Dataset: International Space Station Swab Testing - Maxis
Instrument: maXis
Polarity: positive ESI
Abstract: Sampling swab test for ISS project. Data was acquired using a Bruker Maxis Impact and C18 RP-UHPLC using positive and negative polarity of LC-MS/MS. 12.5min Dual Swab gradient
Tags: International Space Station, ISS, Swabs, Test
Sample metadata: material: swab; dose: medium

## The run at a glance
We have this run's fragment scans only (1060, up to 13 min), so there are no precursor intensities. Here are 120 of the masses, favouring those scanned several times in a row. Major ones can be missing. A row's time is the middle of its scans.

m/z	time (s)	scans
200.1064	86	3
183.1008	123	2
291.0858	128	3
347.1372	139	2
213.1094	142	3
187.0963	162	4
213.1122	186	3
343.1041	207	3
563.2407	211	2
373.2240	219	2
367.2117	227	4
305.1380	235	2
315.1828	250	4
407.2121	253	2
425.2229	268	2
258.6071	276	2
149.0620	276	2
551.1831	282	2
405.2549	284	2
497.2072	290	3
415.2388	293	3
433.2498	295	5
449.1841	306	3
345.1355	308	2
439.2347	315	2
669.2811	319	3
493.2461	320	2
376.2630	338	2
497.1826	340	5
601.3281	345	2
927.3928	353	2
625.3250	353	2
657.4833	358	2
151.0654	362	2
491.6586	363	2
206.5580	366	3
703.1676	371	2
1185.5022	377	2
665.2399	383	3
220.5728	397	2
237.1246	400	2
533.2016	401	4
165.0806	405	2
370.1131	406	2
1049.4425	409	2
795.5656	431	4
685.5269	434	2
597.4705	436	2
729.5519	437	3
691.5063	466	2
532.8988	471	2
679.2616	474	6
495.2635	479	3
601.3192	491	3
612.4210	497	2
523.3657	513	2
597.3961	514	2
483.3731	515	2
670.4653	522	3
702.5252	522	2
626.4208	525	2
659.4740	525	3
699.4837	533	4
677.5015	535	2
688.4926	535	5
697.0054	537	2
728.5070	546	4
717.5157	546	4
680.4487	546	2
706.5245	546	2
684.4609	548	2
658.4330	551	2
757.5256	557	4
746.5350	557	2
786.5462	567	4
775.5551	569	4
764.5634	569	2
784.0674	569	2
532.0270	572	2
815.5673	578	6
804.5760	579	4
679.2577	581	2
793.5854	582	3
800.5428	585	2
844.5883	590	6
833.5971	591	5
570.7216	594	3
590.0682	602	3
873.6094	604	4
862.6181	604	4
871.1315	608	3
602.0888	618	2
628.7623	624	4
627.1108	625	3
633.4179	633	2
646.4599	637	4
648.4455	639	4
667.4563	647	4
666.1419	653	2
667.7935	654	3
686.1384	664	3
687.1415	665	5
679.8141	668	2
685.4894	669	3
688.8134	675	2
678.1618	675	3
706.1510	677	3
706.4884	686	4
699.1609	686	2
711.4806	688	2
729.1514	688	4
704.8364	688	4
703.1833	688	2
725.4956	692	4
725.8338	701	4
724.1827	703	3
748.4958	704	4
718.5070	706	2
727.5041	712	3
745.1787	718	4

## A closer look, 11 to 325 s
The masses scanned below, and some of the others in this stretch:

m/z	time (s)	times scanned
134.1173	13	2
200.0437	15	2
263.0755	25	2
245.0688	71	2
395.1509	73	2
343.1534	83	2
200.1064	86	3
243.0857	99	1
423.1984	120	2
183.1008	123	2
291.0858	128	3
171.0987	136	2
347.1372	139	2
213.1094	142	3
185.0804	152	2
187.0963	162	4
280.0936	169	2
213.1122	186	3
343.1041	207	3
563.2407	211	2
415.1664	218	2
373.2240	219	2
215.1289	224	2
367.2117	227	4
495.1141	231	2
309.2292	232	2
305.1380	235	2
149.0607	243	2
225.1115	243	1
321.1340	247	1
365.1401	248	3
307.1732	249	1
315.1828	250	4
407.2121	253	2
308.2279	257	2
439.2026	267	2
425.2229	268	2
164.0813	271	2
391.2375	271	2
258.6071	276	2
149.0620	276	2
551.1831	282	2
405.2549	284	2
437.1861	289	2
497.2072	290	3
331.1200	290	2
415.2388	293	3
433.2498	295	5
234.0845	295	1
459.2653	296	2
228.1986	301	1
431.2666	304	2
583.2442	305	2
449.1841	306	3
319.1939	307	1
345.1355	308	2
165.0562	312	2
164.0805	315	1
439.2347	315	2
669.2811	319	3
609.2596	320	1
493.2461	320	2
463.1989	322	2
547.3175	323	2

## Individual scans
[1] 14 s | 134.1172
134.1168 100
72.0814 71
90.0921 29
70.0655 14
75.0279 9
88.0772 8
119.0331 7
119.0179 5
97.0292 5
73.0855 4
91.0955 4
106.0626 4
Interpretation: The ion is C6H16NO2+. Estimated probability 1.00. Likely class: Organonitrogen compounds.
Ranked candidates: bis(2-hydroxyethyl)-dimethylazanium, C[N+](C)(CCO)CCO as [M]+, p=0.48; Ethyl diethanolamine, CCN(CCO)CCO as [M+H]+, p=0.08; other, p=0.44
Peaks: 134.1168 = C6H16NO2+ precursor; 90.0921 = C4H12NO+ loss of C2H4O; 88.0772 = C4H10NO+ loss of C2H6O; 72.0814 = C4H10N+ loss of C2H6O2; 70.0655 = C4H8N+

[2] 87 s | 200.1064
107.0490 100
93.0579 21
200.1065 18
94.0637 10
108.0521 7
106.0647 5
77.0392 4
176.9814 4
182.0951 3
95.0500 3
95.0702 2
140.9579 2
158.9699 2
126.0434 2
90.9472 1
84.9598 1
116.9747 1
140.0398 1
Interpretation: Likely formula C13H13NO ([M+H]+, ion C13H14NO+). Estimated probability 0.98.
Peaks: 200.1065 = C13H14NO+ precursor; 107.0490 = C7H7O+ loss of C6H7N; 106.0647 = C7H8N+ loss of C6H6O

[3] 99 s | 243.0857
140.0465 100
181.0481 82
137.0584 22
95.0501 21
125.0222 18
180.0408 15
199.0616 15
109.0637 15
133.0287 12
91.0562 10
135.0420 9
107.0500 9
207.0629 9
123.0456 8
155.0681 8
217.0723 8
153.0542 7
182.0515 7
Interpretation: Likely formula C11H14O6 ([M+H]+, ion C11H15O6+). Estimated probability 0.97. Likely class: Organooxygen compounds.
Ranked candidates for C11H14O6 [M+H]+: 2,3-dihydroxy-1-(4-hydroxy-3,5-dimethoxyphenyl)propan-1-one, COc1cc(C(=O)C(O)CO)cc(OC)c1O, p=0.50; 3,3-dihydroxy-1-(4-hydroxy-3,5-dimethoxyphenyl)propan-1-one, COc1cc(C(=O)CC(O)O)cc(OC)c1O, p=0.06; syringylglycerol, COc1cc(C(=O)OCCO)cc(OC)c1O, p=0.03; other, p=0.41
Peaks: 217.0723 = C9H13O6+ loss of C2H2; 199.0616 = C9H11O5+ loss of C2H4O; 181.0481 = C9H9O4+ loss of C2H6O2; 153.0542 = C8H9O3+ loss of C3H6O3; 137.0584 = C8H9O2+; 133.0287 = C8H5O2+; 125.0222 = C6H5O3+; 123.0456 = C7H7O2+; 109.0637 = C7H9O+; 107.0500 = C7H7O+; 95.0501 = C6H7O+; 91.0562 = C7H7+

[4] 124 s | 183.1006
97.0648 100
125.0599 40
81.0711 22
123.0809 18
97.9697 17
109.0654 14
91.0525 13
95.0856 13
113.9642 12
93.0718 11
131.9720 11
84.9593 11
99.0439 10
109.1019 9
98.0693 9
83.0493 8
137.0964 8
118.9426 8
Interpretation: The ion is C10H15O3+. Estimated probability 0.99.
Peaks: 137.0964 = C9H13O+ loss of CH2O2; 125.0599 = C7H9O2+ loss of C3H6O; 123.0809 = C8H11O+ loss of C2H4O2; 109.1019 = C8H13+ loss of C2H2O3; 109.0654 = C7H9O+ loss of C3H6O2; 99.0439 = C5H7O2+ loss of C5H8O; 97.0648 = C6H9O+ loss of C4H6O2; 95.0856 = C7H11+ loss of C3H4O3; 93.0718 = C7H9+ loss of C3H6O3; 83.0493 = C5H7O+; 81.0711 = C6H9+

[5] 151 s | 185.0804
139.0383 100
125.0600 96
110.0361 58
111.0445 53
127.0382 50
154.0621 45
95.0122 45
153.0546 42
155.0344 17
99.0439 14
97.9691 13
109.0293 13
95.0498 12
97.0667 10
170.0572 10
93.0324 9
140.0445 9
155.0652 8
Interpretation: Likely formula C9H12O4 ([M+H]+, ion C9H13O4+). Estimated probability 0.97. Likely class: Phenols.
Ranked candidates for C9H12O4 [M+H]+: 3,4,5-Trimethoxyphenol, COc1cc(O)cc(OC)c1OC, p=0.37; 2,4,5-trimethoxyphenol, COc1cc(OC)c(OC)cc1O, p=0.06; 2,3,5-trimethoxyphenol, COc1cc(O)c(OC)c(OC)c1, p=0.06; other, p=0.51
Peaks: 155.0344 = C7H7O4+ loss of C2H6; 153.0546 = C8H9O3+ loss of CH4O; 139.0383 = C7H7O3+ loss of C2H6O; 127.0382 = C6H7O3+ loss of C3H6O; 125.0600 = C7H9O2+ loss of C2H4O2; 111.0445 = C6H7O2+ loss of C3H6O2; 109.0293 = C6H5O2+ loss of C3H8O2; 99.0439 = C5H7O2+ loss of C4H6O2; 97.0667 = C6H9O+ loss of C3H4O3; 95.0498 = C6H7O+ loss of C3H6O3; 95.0122 = C5H3O2+ loss of C4H10O2; 93.0324 = C6H5O+ loss of C3H8O3

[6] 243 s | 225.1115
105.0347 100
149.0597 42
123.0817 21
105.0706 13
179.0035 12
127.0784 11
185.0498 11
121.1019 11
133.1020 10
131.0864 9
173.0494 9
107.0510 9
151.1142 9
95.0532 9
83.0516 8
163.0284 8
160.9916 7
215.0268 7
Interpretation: Tentative composition C12H17O4+. Estimated probability 0.58. Likely class: Benzene and substituted derivatives.
Ranked candidates for C12H16O4 [M+H]+: 2-(2-methoxyethoxy)ethyl benzoate, COCCOCCOC(=O)c1ccccc1, p=0.39; 2-(ethoxymethoxy)ethyl benzoate, CCOCOCCOC(=O)c1ccccc1, p=0.03; other, p=0.58
Peaks: 151.1142 = C10H15O+ loss of C2H2O3; 149.0597 = C9H9O2+ loss of C3H8O2; 133.1020 = C10H13+ loss of C2H4O4; 131.0864 = C10H11+ loss of C2H6O4; 123.0817 = C8H11O+; 121.1019 = C9H13+; 107.0510 = C7H7O+; 105.0706 = C8H9+; 105.0347 = C7H5O+

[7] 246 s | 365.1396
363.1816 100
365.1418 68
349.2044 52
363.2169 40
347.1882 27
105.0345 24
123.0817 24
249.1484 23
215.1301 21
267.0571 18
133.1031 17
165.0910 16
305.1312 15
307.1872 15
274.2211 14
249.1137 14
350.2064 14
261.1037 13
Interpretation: Tentative composition C20H22NaO5+. This ion alone may not settle the call.

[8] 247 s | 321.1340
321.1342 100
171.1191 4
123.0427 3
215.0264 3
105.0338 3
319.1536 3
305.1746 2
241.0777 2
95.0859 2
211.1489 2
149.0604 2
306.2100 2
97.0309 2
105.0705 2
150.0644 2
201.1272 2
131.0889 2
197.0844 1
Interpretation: Tentative composition C17H21O6+. Estimated probability 0.66.
Peaks: 321.1342 = C17H21O6+ precursor; 201.1272 = C14H17O+; 171.1191 = C13H15+; 149.0604 = C9H9O2+; 123.0427 = C7H7O2+; 105.0705 = C8H9+; 105.0338 = C7H5O+; 95.0859 = C7H11+

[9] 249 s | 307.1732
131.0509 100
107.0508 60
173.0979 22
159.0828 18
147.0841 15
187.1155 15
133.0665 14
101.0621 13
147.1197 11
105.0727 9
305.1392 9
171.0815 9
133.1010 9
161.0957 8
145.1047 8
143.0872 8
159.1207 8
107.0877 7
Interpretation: Tentative composition C21H23O2+. A better scan would help confirm this. Estimated probability 0.80.
Peaks: 173.0979 = C12H13O+; 171.0815 = C12H11O+; 161.0957 = C11H13O+; 159.0828 = C11H11O+; 143.0872 = C11H11+; 133.1010 = C10H13+; 133.0665 = C9H9O+; 131.0509 = C9H7O+; 107.0877 = C8H11+; 107.0508 = C7H7O+

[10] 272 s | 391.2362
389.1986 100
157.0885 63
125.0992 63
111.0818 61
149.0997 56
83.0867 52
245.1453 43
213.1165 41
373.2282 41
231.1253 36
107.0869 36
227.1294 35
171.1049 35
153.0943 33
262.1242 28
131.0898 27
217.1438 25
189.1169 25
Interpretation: Tentative composition C19H35O8+.

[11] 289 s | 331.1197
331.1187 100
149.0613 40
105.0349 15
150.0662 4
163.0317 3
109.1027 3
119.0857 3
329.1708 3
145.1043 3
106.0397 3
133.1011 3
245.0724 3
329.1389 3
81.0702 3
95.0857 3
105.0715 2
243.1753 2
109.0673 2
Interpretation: Likely formula C18H18O6 ([M+H]+, ion C18H19O6+). A better scan would help confirm this. Estimated probability 0.75.
Ranked candidates for C18H18O6 [M+H]+: O=C(OCCOOCCOC(=O)c1ccccc1)c1ccccc1 (in silico), p=0.08; O=C(OCCOCCOC(=O)c1ccccc1O)c1ccccc1 (in silico), p=0.03; other, p=0.89
Peaks: 331.1187 = C18H19O6+ precursor; 149.0613 = C9H9O2+; 133.1011 = C10H13+; 119.0857 = C9H11+; 109.1027 = C8H13+; 105.0715 = C8H9+; 105.0349 = C7H5O+; 95.0857 = C7H11+; 81.0702 = C6H9+

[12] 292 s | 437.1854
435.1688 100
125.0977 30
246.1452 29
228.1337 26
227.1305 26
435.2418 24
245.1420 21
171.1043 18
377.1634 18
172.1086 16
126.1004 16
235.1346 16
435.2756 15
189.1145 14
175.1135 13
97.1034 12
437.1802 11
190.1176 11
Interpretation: Likely formula C20H30O9 ([M+Na]+, ion C20H30NaO9+). Estimated probability 0.90.
Peaks: 437.1802 = C20H30NaO9+ precursor; 377.1634 = C20H25O7+; 245.1420 = C12H21O5+; 235.1346 = C14H19O3+; 227.1305 = C12H19O4+; 189.1145 = C9H17O4+; 175.1135 = C12H15O+; 171.1043 = C9H15O3+; 125.0977 = C8H13O+; 97.1034 = C7H13+

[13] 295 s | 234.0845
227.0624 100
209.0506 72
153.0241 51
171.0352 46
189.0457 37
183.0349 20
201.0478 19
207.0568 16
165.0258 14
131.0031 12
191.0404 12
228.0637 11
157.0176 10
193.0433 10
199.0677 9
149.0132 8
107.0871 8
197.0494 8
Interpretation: Likely metal adduct ion. Estimated probability 0.67.

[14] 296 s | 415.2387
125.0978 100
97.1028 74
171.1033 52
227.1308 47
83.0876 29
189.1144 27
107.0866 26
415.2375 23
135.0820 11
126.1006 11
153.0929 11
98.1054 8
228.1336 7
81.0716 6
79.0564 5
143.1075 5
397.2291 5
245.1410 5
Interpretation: Tentative composition C21H35O8+. Estimated probability 0.67.
Peaks: 415.2375 = C21H35O8+ precursor; 245.1410 = C12H21O5+; 227.1308 = C12H19O4+; 189.1144 = C9H17O4+; 171.1033 = C9H15O3+; 153.0929 = C9H13O2+; 143.1075 = C8H15O2+; 135.0820 = C9H11O+; 125.0978 = C8H13O+; 107.0866 = C8H11+; 97.1028 = C7H13+; 83.0876 = C6H11+; 81.0716 = C6H9+; 79.0564 = C6H7+

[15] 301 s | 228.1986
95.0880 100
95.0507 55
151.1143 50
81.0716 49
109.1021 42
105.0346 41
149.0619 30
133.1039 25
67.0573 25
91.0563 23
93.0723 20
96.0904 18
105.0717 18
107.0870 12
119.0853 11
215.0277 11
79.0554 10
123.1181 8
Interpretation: Tentative composition C13H26NO2+. A better scan would help confirm this. Much of the strong signal is not assigned to this ion.

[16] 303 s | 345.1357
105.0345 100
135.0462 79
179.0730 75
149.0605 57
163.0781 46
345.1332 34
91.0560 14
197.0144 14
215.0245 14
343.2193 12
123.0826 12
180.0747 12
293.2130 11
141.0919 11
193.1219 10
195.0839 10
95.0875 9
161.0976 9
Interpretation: Tentative composition C19H21O6+. A better scan would help confirm this. Estimated probability 0.68.
Peaks: 345.1332 = C19H21O6+ precursor; 193.1219 = C12H17O2+; 179.0730 = C10H11O3+; 161.0976 = C11H13O+; 149.0605 = C9H9O2+; 141.0919 = C8H13O2+; 135.0462 = C8H7O2+; 123.0826 = C8H11O+; 105.0345 = C7H5O+; 95.0875 = C7H11+; 91.0560 = C7H7+

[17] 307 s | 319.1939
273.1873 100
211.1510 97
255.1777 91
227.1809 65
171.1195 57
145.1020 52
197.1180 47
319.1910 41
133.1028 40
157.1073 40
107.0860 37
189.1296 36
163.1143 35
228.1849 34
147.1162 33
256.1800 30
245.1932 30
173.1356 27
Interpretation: Likely formula C19H26O4 ([M+H]+, ion C19H27O4+). Estimated probability 0.78.
Peaks: 319.1910 = C19H27O4+ precursor; 273.1873 = C18H25O2+ loss of CH2O2; 255.1777 = C18H23O+ loss of CH2O2 + H2O; 245.1932 = C17H25O+ loss of C2H2O3; 227.1809 = C17H23+ loss of C2H4O4; 211.1510 = C16H19+; 197.1180 = C11H17O3+; 189.1296 = C13H17O+; 171.1195 = C13H15+; 163.1143 = C11H15O+; 147.1162 = C11H15+; 145.1020 = C11H13+; 133.1028 = C10H13+; 107.0860 = C8H11+

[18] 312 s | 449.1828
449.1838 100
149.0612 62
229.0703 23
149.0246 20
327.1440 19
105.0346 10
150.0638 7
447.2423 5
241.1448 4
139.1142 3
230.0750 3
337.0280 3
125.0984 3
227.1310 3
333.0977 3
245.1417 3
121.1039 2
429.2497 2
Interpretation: Tentative composition C21H30NaO9+. A better scan would help confirm this. Estimated probability 0.62.
Peaks: 449.1838 = C21H30NaO9+ precursor; 333.0977 = C15H18NaO7+; 245.1417 = C12H21O5+; 227.1310 = C12H19O4+; 149.0612 = C9H9O2+; 149.0246 = C8H5O3+; 139.1142 = C9H15O+; 125.0984 = C8H13O+; 105.0346 = C7H5O+

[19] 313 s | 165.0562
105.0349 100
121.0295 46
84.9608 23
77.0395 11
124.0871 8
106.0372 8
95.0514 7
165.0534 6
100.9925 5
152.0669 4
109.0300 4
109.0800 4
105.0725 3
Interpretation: The ion is C9H9O3+. A better scan would help confirm this. Estimated probability 0.96.
Peaks: 165.0534 = C9H9O3+ precursor; 121.0295 = C7H5O2+ loss of C2H4O; 109.0300 = C6H5O2+ loss of C3H4O; 105.0349 = C7H5O+ loss of C2H4O2; 95.0514 = C6H7O+ loss of C3H2O2; 77.0395 = C6H5+ loss of C3H4O3

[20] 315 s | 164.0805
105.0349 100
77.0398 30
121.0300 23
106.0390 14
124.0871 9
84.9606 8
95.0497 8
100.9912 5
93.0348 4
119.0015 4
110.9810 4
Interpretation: Tentative composition C8H10N3O+. Estimated probability 0.51.
Ranked candidates for C8H9N3O [M+H]+: N-(diaminomethylidene)benzamide, NC(N)=NC(=O)c1ccccc1, p=0.13; other, p=0.87
Peaks: 105.0349 = C7H5O+ loss of CH5N3; 95.0497 = C6H7O+ loss of C2H3N3; 93.0348 = C6H5O+ loss of C2H5N3; 77.0398 = C6H5+ loss of C2H5N3O

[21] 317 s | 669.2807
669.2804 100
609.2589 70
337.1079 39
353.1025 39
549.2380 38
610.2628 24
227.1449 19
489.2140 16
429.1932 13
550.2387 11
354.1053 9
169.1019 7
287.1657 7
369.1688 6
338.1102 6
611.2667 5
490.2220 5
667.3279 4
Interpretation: Tentative composition C30H46NaO15+. Estimated probability 0.69.
Peaks: 669.2804 = C30H46NaO15+ precursor; 489.2140 = C24H34NaO9+; 429.1932 = C22H30NaO7+; 369.1688 = C20H26NaO5+; 227.1449 = C16H19O+; 169.1019 = C13H13+

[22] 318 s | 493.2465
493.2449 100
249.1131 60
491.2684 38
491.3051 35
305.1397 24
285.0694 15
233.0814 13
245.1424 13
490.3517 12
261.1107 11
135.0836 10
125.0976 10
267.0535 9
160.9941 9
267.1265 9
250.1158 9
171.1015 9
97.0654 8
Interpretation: Likely formula C24H38O9 ([M+Na]+, ion C24H38NaO9+). A better scan would help confirm this. Estimated probability 0.72.
Peaks: 493.2449 = C24H38NaO9+ precursor; 267.1265 = C14H19O5+; 267.0535 = C12H11O7+; 125.0976 = C8H13O+; 97.0654 = C6H9O+

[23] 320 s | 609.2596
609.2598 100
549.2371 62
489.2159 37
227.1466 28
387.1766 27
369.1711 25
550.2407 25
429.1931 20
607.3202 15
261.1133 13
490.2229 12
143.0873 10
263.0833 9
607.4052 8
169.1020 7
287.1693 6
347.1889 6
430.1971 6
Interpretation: Likely formula C28H42O13 ([M+Na]+, ion C28H42NaO13+). A better scan would help confirm this. Estimated probability 0.81.
Peaks: 609.2598 = C28H42NaO13+ precursor; 429.1931 = C22H30NaO7+; 387.1766 = C20H28NaO6+; 369.1711 = C20H26NaO5+; 347.1889 = C20H27O5+; 227.1466 = C16H19O+; 169.1020 = C13H13+; 143.0873 = C11H11+

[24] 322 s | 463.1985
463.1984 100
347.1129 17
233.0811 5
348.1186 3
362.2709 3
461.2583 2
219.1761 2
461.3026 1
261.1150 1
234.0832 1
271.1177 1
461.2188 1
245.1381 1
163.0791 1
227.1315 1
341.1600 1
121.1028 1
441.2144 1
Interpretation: Likely formula C22H32O9 ([M+Na]+, ion C22H32NaO9+). A better scan would help confirm this. Estimated probability 0.75.
Peaks: 463.1984 = C22H32NaO9+ precursor; 347.1129 = C16H20NaO7+; 261.1150 = C15H17O4+; 219.1761 = C15H23O+

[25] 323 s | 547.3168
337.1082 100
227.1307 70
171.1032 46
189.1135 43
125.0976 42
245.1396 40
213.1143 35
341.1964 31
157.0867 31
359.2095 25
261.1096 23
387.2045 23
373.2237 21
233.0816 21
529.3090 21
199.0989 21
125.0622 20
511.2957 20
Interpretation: Tentative composition C27H47O11+. A better scan would help confirm this. Estimated probability 0.68.
Peaks: 529.3090 = C27H45O10+ loss of H2O; 511.2957 = C27H43O9+ loss of 2 H2O; 387.2045 = C19H31O8+; 373.2237 = C19H33O7+; 359.2095 = C18H31O7+; 341.1964 = C18H29O6+; 245.1396 = C12H21O5+; 233.0816 = C13H13O4+; 227.1307 = C12H19O4+; 213.1143 = C11H17O4+; 199.0989 = C10H15O4+; 189.1135 = C9H17O4+; 171.1032 = C9H15O3+; 157.0867 = C8H13O3+; 125.0976 = C8H13O+

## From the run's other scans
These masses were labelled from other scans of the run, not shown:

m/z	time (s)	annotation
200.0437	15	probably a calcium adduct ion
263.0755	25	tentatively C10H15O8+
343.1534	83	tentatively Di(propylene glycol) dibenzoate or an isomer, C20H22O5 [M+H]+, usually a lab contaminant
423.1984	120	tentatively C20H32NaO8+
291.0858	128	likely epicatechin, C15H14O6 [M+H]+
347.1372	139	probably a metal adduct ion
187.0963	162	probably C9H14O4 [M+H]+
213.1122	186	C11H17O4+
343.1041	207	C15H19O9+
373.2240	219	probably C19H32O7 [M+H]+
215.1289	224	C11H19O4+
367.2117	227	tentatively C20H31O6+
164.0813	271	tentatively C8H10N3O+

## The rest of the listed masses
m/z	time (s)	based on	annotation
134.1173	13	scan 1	C6H16NO2+
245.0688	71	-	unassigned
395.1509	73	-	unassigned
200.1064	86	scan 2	probably C13H13NO [M+H]+
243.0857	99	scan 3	probably C11H14O6 [M+H]+
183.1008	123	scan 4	C10H15O3+
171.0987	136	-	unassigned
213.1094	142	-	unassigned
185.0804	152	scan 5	probably C9H12O4 [M+H]+
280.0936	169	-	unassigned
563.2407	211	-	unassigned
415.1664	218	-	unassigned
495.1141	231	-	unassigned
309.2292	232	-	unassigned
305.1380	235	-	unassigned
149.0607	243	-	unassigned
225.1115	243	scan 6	tentatively C12H17O4+
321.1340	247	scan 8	tentatively C17H21O6+
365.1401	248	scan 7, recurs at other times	tentatively C20H22NaO5+ (perhaps background, or a peak's tail)
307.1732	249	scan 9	tentatively C21H23O2+
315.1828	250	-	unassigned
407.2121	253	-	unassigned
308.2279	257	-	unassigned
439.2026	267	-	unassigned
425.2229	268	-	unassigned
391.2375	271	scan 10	tentatively C19H35O8+
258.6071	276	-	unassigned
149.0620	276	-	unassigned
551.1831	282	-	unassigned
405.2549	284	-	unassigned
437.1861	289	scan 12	probably C20H30O9 [M+Na]+
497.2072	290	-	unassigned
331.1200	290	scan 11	probably C18H18O6 [M+H]+
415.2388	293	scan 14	tentatively C21H35O8+
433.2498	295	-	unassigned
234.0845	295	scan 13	probably a metal adduct ion
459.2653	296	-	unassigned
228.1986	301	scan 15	tentatively C13H26NO2+ (the spectrum may be mixed)
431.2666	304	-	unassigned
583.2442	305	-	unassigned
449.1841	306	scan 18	tentatively C21H30NaO9+
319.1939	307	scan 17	probably C19H26O4 [M+H]+
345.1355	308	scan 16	tentatively C19H21O6+
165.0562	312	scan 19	probably C9H9O3+
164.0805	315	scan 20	tentatively C8H10N3O+
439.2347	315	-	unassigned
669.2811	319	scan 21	tentatively C30H46NaO15+
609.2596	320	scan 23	probably C28H42O13 [M+Na]+
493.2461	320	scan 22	probably C24H38O9 [M+Na]+
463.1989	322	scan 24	probably C22H32O9 [M+Na]+
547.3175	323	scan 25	tentatively C27H47O11+